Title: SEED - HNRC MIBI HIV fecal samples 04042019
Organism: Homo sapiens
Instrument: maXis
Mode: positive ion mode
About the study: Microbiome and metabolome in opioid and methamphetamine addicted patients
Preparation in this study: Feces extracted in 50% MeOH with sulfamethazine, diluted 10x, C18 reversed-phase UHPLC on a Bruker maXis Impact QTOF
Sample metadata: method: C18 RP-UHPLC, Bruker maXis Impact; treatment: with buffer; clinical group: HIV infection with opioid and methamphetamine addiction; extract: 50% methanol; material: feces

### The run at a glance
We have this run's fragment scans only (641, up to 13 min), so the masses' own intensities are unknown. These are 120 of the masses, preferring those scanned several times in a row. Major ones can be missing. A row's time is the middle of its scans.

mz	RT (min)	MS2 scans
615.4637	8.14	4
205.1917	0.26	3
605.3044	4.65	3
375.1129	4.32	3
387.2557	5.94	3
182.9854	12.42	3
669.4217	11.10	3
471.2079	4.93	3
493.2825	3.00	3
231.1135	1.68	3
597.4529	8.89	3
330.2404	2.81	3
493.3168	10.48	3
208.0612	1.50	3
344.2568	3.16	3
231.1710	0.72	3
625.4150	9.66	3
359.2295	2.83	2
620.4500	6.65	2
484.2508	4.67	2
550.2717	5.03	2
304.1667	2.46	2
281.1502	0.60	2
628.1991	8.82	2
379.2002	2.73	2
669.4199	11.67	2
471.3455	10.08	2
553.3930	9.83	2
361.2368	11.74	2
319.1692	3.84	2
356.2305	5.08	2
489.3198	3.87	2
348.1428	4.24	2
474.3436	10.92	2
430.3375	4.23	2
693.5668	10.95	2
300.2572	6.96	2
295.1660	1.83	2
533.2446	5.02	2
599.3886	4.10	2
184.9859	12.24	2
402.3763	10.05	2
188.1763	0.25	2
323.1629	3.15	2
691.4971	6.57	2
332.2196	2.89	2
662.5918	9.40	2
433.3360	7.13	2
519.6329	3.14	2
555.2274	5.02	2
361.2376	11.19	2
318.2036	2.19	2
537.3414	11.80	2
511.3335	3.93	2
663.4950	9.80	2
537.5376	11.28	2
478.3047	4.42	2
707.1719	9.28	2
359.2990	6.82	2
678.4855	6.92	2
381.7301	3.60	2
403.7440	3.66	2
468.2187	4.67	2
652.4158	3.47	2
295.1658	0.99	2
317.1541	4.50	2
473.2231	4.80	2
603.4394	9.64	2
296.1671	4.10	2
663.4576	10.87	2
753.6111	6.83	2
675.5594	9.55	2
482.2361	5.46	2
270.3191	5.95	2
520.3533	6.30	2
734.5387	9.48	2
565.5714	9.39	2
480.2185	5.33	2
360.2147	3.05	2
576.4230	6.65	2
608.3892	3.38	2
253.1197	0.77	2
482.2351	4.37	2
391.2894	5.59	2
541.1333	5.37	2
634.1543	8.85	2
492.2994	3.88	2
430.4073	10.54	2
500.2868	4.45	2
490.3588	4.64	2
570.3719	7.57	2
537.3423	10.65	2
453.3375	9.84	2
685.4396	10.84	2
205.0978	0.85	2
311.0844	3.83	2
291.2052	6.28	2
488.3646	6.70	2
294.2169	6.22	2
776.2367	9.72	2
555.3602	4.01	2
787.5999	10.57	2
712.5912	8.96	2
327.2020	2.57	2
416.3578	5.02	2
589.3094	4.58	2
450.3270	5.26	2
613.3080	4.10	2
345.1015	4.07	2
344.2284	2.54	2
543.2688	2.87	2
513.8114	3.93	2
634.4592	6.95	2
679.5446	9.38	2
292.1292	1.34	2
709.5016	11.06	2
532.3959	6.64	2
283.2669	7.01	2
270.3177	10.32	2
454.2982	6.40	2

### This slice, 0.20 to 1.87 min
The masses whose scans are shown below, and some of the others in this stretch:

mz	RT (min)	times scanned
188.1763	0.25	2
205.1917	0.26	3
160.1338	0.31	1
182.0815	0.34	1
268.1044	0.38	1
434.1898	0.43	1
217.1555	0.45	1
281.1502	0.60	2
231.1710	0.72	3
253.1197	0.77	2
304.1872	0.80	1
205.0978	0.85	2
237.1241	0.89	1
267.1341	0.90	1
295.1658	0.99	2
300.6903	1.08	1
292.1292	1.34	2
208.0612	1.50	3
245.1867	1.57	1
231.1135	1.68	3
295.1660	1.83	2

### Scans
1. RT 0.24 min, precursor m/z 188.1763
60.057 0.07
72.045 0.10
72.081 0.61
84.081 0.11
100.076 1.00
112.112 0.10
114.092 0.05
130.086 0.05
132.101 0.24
Peaks explained: 112.112 C7H14N+, 100.076 C5H10NO+, 84.081 C5H10N+, 72.081 C4H10N+. Formula C9H21N3O, ion [M+H]+. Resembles N1-Acetylspermidine (CC(=O)NCCCNCCCCN) but not peak for peak; possibly an isomer. Class: Carboximidic acids and derivatives.

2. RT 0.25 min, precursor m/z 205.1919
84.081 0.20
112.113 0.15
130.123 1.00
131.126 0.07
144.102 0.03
Fragments: 130.123 C7H16NO+, 112.113 C7H14N+, 84.081 C5H10N+. [M+H]+ of C10H24N2O2; best candidate, uncertain: 3-[4-(3-hydroxypropylamino)butylamino]propan-1-ol, OCCCNCCCCNCCCO. Likely class: Organonitrogen compounds.
Possible structures for C10H24N2O2 [M+H]+ (probability):
- 3-[4-(3-hydroxypropylamino)butylamino]propan-1-ol, OCCCNCCCCNCCCO: 0.68
- none of these: 0.32

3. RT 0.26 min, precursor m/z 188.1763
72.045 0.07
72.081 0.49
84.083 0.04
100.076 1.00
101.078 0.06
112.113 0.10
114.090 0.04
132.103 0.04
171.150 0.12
Assigned product ions: 171.150 C9H19N2O+, 112.113 C7H14N+, 100.076 C5H10NO+, 72.081 C4H10N+. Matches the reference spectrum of N1-Acetylspermidine. Formula C9H21N3O, ion [M+H]+, structure N(CCCCN)CCCNC(C)=O. (Organic acids and derivatives / Carboximidic acids and derivatives)

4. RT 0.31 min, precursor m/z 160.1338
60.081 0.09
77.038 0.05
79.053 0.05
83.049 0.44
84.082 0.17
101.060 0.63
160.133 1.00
Fragments: 101.060 C5H9O2+, 84.082 C5H10N+, 83.049 C5H7O+. Ion formula C8H18NO2+; adduct and structure open.

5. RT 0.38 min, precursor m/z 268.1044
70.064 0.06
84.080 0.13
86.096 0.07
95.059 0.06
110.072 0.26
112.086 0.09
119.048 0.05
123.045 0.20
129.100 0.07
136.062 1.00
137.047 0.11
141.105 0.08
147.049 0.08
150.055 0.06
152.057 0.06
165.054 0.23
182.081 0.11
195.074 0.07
Precursor loses C5H8O4 to 136.062. Peaks explained: 137.047 C5H5N4O+, 123.045 C7H7O2+, 110.072 C5H8N3+, 84.080 C5H10N+. Best ion formula, uncertain: C10H14N5O4+.

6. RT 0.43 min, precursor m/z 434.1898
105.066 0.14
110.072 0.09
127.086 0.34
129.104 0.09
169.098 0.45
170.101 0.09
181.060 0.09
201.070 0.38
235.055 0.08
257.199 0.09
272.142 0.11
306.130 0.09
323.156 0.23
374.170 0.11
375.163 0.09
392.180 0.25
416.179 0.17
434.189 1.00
Precursor loses H2O to 416.179, C2H2O to 392.180, C2H4O2 to 374.170. Likely formula C17H31N5O4S2 ([M+H]+, ion C17H32N5O4S2+). This scan alone may not settle the call.

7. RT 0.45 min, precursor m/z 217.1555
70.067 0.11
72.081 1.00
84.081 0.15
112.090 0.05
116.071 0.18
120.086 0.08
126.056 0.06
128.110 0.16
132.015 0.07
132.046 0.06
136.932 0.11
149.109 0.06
Assigned ions: 149.109 C9H13N2+, 116.071 C5H10NO2+, 84.081 C5H10N+, 72.081 C4H10N+, 70.067 C4H8N+. Likely formula C10H20N2O3 ([M+H]+, ion C10H21N2O3+). Likely class: Carboxylic acids and derivatives.
Possible structures for C10H20N2O3 [M+H]+ (probability):
- Valylvaline, CC(C)C(N)C(=O)NC(C(=O)O)C(C)C: 0.16
- none of these: 0.84

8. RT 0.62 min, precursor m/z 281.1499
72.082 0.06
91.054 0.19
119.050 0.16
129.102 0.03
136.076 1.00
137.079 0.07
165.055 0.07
Marker ions: 136.076 tyrosine immonium, 91.054 benzyl/tropylium, 72.082 valine immonium. Tentative: Tyrosyl-Valine (C14H20N2O4, [M+H]+), CC(C)C(NC(=O)C(N)Cc1ccc(O)cc1)C(=O)O, or a close isomer. Belongs to Organic acids and derivatives / Carboxylic acids and derivatives.

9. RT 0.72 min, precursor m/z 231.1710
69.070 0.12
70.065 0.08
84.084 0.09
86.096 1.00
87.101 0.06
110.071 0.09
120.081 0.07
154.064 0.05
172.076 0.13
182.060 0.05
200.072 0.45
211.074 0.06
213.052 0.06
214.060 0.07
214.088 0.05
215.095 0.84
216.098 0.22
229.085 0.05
Ion formula C11H23N2O3+; adduct and structure open. This scan alone may not settle the call.

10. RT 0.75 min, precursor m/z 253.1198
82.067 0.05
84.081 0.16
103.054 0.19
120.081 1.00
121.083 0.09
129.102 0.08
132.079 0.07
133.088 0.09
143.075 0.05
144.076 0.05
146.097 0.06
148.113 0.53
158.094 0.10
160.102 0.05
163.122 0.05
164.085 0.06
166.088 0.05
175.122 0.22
Peaks explained: 148.113 C10H14N+, 120.081 C8H10N+, 103.054 C8H7+, 84.081 C5H10N+. Tentatively Ser-phe, NC(CO)C(=O)NC(Cc1ccccc1)C(=O)O or a related isomer (C12H16N2O4, [M+H]+). Likely class: Carboxylic acids and derivatives.
Possible structures for C12H16N2O4 [M+H]+ (probability):
- Ser-phe, NC(CO)C(=O)NC(Cc1ccccc1)C(=O)O: 0.38
- H-Phe-Ser-OH, NC(Cc1ccccc1)C(=O)NC(CO)C(=O)O: 0.03
- none of these: 0.59

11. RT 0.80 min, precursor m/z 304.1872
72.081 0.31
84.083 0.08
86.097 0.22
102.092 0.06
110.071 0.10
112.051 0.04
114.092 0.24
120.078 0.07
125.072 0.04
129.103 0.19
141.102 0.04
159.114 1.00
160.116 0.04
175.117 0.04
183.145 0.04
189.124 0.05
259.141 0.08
Assigned ions: 159.114 C7H15N2O2+, 114.092 C6H12NO+, 86.097 C5H12N+, 72.081 C4H10N+. Likely formula C13H25N3O5 ([M+H]+, ion C13H26N3O5+).
Possible structures for C13H25N3O5 [M+H]+ (probability):
- Ser-Val-Val, CC(C)C(NC(=O)C(NC(=O)C(N)CO)C(C)C)C(=O)O: 0.49
- Val-Ser-Val, CC(C)C(N)C(=O)NC(CO)C(=O)NC(C(=O)O)C(C)C: 0.05
- none of these: 0.46

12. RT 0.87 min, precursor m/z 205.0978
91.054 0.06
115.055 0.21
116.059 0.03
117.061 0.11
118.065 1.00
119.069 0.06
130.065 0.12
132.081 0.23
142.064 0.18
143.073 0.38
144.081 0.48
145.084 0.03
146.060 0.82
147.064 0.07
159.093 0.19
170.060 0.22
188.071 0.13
Assigned ions: 146.060 C9H8NO+, 144.081 C10H10N+, 132.081 C9H10N+, 118.065 C8H8N+. C11H12N2O2, seen as [M+H]+. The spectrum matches Tryptophan, NC(Cc1c[nH]c2ccccc12)C(=O)O (MSI level 2). Belongs to Organoheterocyclic compounds > Indoles and derivatives.

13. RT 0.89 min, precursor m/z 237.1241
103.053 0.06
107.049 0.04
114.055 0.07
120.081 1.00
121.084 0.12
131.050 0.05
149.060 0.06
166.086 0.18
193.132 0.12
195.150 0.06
Assigned ions: 166.086 C9H12NO2+, 120.081 C8H10N+. Likely formula C12H16N2O3 ([M+H]+, ion C12H17N2O3+). Likely class: Carboxylic acids and derivatives.
Possible structures for C12H16N2O3 [M+H]+ (probability):
- 2-(ethylcarbamoylamino)-3-phenylpropanoic acid, CCNC(=O)NC(Cc1ccccc1)C(=O)O: 0.14
- Ala-phe, CC(N)C(=O)NC(Cc1ccccc1)C(=O)O: 0.11
- beta-Ala-Phe, NCCC(=O)NC(Cc1ccccc1)C(=O)O: 0.05
- none of these: 0.70

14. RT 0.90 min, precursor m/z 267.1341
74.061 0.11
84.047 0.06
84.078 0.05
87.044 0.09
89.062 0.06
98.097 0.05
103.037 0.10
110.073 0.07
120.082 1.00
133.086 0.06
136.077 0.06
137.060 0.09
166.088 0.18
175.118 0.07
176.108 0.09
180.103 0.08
Assigned product ions: 176.108 C11H14NO+, 166.088 C9H12NO2+, 137.060 C8H9O2+, 120.082 C8H10N+, 87.044 C4H7O2+, 74.061 C3H8NO+. Tentatively H-Thr-Phe-OH, CC(O)C(N)C(=O)NC(Cc1ccccc1)C(=O)O or a related isomer (C13H18N2O4, [M+H]+). Likely class: Carboxylic acids and derivatives.
Possible structures for C13H18N2O4 [M+H]+ (probability):
- H-Thr-Phe-OH, CC(O)C(N)C(=O)NC(Cc1ccccc1)C(=O)O: 0.27
- none of these: 0.73

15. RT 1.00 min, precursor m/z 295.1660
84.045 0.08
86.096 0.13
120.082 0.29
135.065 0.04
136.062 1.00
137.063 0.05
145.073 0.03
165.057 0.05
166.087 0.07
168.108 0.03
Peaks explained: 136.062 C4H10NO4+, 120.082 C8H10N+, 86.096 C5H12N+, 84.045 C4H6NO+. Likely formula C15H22N2O4 ([M+H]+, ion C15H23N2O4+). Likely class: Carboxylic acids and derivatives.
Possible structures for C15H22N2O4 [M+H]+ (probability):
- H-Leu-Tyr-OH, CC(C)CC(N)C(=O)NC(Cc1ccc(O)cc1)C(=O)O: 0.12
- Ile-Tyr, CCC(C)C(N)C(=O)NC(Cc1ccc(O)cc1)C(=O)O: 0.03
- none of these: 0.85

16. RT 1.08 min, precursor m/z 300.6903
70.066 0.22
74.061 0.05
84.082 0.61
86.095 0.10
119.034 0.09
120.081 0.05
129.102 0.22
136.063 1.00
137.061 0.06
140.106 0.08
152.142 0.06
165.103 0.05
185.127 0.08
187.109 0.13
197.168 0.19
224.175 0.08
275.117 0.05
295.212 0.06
Low-mass fragments fit 84.082 C5H10N+, 70.066 C4H8N+. Possible markers: 84.082 (lysine or pipecolate immonium), 70.066 (proline immonium). Formula: undetermined. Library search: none.

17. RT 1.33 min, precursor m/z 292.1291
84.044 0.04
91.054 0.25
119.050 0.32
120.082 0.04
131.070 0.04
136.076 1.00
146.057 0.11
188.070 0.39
Ion formula C14H18N3O4+; adduct and structure open. Likely class: Carboxylic acids and derivatives.

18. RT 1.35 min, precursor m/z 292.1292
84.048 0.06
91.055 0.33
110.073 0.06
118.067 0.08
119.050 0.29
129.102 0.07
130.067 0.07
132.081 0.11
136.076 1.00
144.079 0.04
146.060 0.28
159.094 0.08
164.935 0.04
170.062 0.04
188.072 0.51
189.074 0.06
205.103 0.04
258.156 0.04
Ion formula C14H18N3O4+; adduct and structure open. Likely class: Carboxylic acids and derivatives.

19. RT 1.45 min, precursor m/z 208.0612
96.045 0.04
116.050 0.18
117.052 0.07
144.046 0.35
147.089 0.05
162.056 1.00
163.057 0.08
Peaks explained: 162.056 C9H8NO2+, 144.046 C9H6NO+. Likely formula C10H9NO4 ([M+H]+, ion C10H10NO4+). Likely class: Indoles and derivatives.
Possible structures for C10H9NO4 [M+H]+ (probability):
- 2-(7-hydroxy-2-oxo-1,3-dihydroindol-3-yl)acetic acid, O=C(O)CC1C(=O)Nc2c(O)cccc21: 0.14
- 2-(6-hydroxy-2-oxo-1,3-dihydroindol-3-yl)acetic acid, O=C(O)CC1C(=O)Nc2cc(O)ccc21: 0.05
- 2-(5-hydroxy-2-oxo-1,3-dihydroindol-3-yl)acetic acid, O=C(O)CC1C(=O)Nc2ccc(O)cc21 (in silico): 0.03
- none of these: 0.78

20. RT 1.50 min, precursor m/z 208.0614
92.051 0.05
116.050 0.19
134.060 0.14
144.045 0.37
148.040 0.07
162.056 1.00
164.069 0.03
Likely formula C10H9NO4 ([M+H]+, ion C10H10NO4+). Likely class: Indoles and derivatives.
Possible structures for C10H9NO4 [M+H]+ (probability):
- 2-(7-hydroxy-2-oxo-1,3-dihydroindol-3-yl)acetic acid, O=C(O)CC1C(=O)Nc2c(O)cccc21: 0.14
- 2-(6-hydroxy-2-oxo-1,3-dihydroindol-3-yl)acetic acid, O=C(O)CC1C(=O)Nc2cc(O)ccc21: 0.05
- 2-(5-hydroxy-2-oxo-1,3-dihydroindol-3-yl)acetic acid, O=C(O)CC1C(=O)Nc2ccc(O)cc21 (in silico): 0.03
- none of these: 0.78

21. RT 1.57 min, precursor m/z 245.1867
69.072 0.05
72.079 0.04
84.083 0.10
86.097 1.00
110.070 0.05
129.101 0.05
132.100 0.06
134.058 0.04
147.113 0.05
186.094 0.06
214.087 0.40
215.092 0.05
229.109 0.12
Tentatively Leucylleucine, CC(C)CC(N)C(=O)NC(CC(C)C)C(=O)O or a related isomer (C12H24N2O3, [M+H]+). Likely class: Carboxylic acids and derivatives. This scan alone may not settle the call.
Possible structures for C12H24N2O3 [M+H]+ (probability):
- Leucylleucine, CC(C)CC(N)C(=O)NC(CC(C)C)C(=O)O: 0.11
- Isoleucylisoleucine, CCC(C)C(N)C(=O)NC(C(=O)O)C(C)CC: 0.05
- H-Leu-Ile-OH, CCC(C)C(NC(=O)C(N)CC(C)C)C(=O)O: 0.05
- H-Ile-Leu-OH, CCC(C)C(N)C(=O)NC(CC(C)C)C(=O)O: 0.03
- none of these: 0.76

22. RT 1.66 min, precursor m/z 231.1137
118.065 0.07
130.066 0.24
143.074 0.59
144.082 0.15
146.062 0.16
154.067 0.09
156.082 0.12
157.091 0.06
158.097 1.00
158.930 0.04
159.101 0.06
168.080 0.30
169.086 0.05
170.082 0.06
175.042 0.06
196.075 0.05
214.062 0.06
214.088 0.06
Assigned product ions: 168.080 C12H10N+, 158.097 C11H12N+, 144.082 C10H10N+, 130.066 C9H8N+. [M+H]+ of Tetrahydroharman-3-carboxylic acid (C13H14N2O2); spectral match. CC1NC(C(=O)O)Cc2c1[nH]c1ccccc21. (Harmala alkaloids)

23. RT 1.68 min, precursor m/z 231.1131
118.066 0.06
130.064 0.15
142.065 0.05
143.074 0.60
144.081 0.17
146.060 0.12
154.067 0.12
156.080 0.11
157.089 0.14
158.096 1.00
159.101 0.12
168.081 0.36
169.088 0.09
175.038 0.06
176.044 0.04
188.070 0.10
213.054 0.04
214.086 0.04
Fragments: 188.070 C11H10NO2+, 168.081 C12H10N+, 158.096 C11H12N+, 154.067 C11H8N+, 146.060 C9H8NO+, 144.081 C10H10N+. [M+H]+ of Tetrahydroharman-3-carboxylic acid (C13H14N2O2); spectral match. OC(=O)C1Cc2c([nH]c3ccccc23)C(C)N1. Belongs to Harmala alkaloids.

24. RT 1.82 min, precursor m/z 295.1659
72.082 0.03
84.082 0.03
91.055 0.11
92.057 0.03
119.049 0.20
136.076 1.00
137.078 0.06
Diagnostic: 136.076 tyrosine immonium. H-Tyr-Leu-OH, C15H22N2O4, [M+H]+, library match (level 2). SMILES CC(C)CC(NC(=O)C(N)Cc1ccc(O)cc1)C(=O)O The isomer H-Tyr-Ile-OH (CCC(C)C(NC(=O)C(N)Cc1ccc(O)cc1)C(=O)O) fits about as well. Belongs to Organic acids and derivatives / Carboxylic acids and derivatives.

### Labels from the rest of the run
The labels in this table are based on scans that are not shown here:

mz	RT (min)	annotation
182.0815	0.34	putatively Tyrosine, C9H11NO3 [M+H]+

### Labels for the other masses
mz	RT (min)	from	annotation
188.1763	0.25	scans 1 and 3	putatively N1-Acetylspermidine, C9H21N3O [M+H]+
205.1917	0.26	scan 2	tentatively 3-[4-(3-hydroxypropylamino)butylamino]propan-1-ol, C10H24N2O2 [M+H]+
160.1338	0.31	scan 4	C8H18NO2+
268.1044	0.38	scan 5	tentatively C10H14N5O4+
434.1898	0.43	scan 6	probably C17H31N5O4S2 [M+H]+
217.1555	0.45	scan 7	probably C10H20N2O3 [M+H]+
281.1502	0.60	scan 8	tentatively Tyrosyl-Valine or an isomer, C14H20N2O4 [M+H]+
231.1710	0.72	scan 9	probably C11H23N2O3+
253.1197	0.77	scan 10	tentatively Ser-phe or an isomer, C12H16N2O4 [M+H]+
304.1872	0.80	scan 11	probably C13H25N3O5 [M+H]+
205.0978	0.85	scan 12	putatively Tryptophan, C11H12N2O2 [M+H]+
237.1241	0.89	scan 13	probably C12H16N2O3 [M+H]+
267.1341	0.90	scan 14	tentatively H-Thr-Phe-OH or an isomer, C13H18N2O4 [M+H]+
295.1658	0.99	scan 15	probably C15H22N2O4 [M+H]+
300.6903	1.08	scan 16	unlabelled
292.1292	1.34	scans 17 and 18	C14H18N3O4+
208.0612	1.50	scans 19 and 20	probably C10H9NO4 [M+H]+
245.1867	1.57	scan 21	tentatively Leucylleucine or an isomer, C12H24N2O3 [M+H]+
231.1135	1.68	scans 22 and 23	putatively Tetrahydroharman-3-carboxylic acid, C13H14N2O2 [M+H]+
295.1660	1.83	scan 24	putatively H-Tyr-Leu-OH or an isomer, C15H22N2O4 [M+H]+